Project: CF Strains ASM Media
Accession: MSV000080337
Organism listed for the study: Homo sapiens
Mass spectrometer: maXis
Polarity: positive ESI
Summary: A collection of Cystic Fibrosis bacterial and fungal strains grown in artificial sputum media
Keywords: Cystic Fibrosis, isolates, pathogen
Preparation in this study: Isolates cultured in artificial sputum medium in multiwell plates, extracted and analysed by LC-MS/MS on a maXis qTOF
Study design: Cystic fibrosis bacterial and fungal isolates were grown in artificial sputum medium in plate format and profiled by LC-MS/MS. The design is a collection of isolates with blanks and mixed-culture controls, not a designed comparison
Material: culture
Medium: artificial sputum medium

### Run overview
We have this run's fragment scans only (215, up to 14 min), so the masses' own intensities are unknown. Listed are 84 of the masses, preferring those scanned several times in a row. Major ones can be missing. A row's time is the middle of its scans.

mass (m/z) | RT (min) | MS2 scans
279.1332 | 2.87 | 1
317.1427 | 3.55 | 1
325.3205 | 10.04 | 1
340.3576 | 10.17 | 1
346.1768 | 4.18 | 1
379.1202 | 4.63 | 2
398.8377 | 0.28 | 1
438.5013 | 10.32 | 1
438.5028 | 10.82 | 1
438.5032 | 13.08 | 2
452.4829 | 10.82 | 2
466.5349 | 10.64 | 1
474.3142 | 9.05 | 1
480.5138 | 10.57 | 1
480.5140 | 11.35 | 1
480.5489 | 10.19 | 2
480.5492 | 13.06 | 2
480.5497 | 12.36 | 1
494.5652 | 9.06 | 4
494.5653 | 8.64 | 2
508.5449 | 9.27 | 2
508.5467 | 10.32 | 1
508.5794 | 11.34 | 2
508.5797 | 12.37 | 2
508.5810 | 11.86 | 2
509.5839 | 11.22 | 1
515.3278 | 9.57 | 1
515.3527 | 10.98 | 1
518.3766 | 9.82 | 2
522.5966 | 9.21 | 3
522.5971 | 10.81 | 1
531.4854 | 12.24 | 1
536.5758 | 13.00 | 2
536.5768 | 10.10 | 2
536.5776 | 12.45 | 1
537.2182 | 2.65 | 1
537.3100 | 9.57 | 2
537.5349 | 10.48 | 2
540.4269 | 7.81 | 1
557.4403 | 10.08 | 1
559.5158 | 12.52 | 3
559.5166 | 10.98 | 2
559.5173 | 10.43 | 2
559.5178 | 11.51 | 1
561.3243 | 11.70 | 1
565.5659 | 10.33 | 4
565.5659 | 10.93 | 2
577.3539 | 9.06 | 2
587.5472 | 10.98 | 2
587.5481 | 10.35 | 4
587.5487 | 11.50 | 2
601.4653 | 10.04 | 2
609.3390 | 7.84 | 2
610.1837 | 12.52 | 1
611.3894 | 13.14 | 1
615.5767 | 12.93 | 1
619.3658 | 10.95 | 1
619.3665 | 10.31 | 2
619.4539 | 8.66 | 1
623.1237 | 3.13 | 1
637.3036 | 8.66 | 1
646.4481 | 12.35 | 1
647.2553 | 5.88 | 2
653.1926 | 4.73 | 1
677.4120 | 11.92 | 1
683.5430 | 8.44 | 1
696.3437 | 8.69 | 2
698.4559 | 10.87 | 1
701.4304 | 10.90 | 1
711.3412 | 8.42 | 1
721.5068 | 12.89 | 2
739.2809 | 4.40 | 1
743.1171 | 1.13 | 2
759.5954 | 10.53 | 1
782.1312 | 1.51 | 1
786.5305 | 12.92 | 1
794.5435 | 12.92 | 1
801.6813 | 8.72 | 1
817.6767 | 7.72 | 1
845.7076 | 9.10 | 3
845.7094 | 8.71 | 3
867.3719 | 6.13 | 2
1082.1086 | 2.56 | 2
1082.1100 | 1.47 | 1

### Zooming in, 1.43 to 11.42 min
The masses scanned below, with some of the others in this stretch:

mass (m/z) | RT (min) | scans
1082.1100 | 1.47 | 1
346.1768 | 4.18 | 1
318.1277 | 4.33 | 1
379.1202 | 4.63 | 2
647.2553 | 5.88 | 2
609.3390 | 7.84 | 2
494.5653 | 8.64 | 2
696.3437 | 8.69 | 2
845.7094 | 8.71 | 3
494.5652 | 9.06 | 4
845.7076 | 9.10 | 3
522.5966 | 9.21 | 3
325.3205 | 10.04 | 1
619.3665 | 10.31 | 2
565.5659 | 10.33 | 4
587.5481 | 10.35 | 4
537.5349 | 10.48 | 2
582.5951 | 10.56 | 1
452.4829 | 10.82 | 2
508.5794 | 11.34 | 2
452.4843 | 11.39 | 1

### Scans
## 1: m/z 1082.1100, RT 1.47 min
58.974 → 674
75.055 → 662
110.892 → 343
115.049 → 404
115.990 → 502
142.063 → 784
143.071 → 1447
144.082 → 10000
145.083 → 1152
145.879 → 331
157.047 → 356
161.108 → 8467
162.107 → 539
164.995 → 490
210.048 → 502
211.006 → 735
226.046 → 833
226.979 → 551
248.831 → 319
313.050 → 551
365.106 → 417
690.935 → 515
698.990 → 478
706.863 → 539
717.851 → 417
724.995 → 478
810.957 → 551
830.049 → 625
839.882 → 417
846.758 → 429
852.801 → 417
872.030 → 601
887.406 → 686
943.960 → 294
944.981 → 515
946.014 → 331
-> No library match. Formula: undetermined. Low-mass fragments fit 144.082 C10H10N+, 75.055 C2H7N2O+.

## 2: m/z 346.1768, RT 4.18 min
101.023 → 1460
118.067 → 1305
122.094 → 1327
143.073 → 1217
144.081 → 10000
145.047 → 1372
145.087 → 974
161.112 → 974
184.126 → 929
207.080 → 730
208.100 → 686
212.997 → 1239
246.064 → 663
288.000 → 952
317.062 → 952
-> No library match. Formula: undetermined. Low-mass fragments fit 144.081 C10H10N+, 101.023 C4H5O3+.

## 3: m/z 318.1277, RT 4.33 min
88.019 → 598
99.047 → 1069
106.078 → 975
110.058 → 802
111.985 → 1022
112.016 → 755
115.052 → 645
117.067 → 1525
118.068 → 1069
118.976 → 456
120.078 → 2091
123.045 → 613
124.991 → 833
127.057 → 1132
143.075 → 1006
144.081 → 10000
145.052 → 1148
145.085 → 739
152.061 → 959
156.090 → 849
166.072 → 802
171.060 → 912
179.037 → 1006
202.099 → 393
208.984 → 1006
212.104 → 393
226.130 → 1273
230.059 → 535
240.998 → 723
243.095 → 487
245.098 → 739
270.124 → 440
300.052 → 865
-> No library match. Formula: undetermined. Low-mass fragments fit 144.081 C10H10N+, 123.045 C7H7O2+.

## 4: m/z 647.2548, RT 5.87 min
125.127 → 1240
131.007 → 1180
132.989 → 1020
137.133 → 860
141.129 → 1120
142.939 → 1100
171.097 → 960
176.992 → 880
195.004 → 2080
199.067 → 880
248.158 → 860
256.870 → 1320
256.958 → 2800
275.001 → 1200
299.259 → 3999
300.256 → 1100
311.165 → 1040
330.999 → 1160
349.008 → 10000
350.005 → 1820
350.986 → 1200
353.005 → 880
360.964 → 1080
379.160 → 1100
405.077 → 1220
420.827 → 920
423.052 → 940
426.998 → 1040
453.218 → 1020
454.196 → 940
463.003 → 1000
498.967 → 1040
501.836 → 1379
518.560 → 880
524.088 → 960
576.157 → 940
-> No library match. Formula: undetermined. Low-mass fragments fit 141.129 C9H17O+, 137.133 C10H17+.

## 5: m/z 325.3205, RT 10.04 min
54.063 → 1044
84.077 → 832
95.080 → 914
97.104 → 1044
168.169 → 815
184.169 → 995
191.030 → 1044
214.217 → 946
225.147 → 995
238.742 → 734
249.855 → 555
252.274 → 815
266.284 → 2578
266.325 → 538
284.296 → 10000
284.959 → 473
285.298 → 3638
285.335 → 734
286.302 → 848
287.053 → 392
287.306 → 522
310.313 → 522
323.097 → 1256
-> Best ion formula, uncertain: C20H41N2O+. This spectrum alone may not be enough to confirm it.

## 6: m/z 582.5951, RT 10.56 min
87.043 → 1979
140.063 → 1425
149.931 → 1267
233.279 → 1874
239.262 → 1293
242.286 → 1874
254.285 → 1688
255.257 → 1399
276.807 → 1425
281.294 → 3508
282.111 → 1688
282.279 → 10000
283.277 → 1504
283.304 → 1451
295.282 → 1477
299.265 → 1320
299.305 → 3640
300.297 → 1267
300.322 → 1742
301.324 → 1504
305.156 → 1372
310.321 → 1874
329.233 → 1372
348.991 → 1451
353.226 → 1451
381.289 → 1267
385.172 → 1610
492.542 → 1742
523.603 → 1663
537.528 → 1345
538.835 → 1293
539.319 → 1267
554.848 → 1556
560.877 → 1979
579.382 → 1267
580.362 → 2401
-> Best ion formula, uncertain: C36H76N3O2+. This ion alone may not settle the call.

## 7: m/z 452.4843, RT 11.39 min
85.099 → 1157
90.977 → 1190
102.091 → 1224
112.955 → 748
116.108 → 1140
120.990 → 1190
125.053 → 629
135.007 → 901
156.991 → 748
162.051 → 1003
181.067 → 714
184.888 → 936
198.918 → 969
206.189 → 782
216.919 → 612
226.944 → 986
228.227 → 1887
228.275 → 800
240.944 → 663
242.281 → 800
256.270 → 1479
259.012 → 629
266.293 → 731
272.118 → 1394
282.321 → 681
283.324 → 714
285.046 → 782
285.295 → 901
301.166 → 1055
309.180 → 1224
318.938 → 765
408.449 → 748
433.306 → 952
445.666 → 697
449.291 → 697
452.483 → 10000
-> Best ion formula, uncertain: C30H62NO+. A better scan would help confirm this.

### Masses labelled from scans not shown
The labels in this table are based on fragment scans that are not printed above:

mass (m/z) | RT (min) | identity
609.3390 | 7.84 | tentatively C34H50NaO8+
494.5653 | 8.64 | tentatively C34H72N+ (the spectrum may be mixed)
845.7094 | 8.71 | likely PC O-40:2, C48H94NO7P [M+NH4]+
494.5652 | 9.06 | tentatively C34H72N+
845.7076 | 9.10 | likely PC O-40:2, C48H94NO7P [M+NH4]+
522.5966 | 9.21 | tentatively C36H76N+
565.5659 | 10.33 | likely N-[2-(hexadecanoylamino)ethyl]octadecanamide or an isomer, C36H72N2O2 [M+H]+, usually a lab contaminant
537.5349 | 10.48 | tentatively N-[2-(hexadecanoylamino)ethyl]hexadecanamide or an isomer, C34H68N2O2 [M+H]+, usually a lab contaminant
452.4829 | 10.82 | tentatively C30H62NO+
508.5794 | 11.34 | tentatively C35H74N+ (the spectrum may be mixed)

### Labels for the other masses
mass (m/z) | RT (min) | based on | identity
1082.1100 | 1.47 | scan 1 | not assigned
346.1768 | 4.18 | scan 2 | not assigned
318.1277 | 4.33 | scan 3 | not assigned
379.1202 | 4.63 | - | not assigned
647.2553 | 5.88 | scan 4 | not assigned
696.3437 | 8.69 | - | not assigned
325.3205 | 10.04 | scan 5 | tentatively C20H41N2O+
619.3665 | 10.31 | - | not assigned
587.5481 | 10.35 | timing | probably [M+Na]+ of the molecule that gives 565.5659 (likely N-[2-(hexadecanoylamino)ethyl]octadecanamide or an isomer), usually a lab contaminant
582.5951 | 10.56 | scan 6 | tentatively C36H76N3O2+
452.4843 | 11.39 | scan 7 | tentatively C30H62NO+

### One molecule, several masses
- At 10.33 min, 2 masses probably come from one molecule, likely N-[2-(hexadecanoylamino)ethyl]octadecanamide or an isomer (C36H72N2O2), usually a lab contaminant: 565.5659 [M+H]+ and 587.5481 [M+Na]+.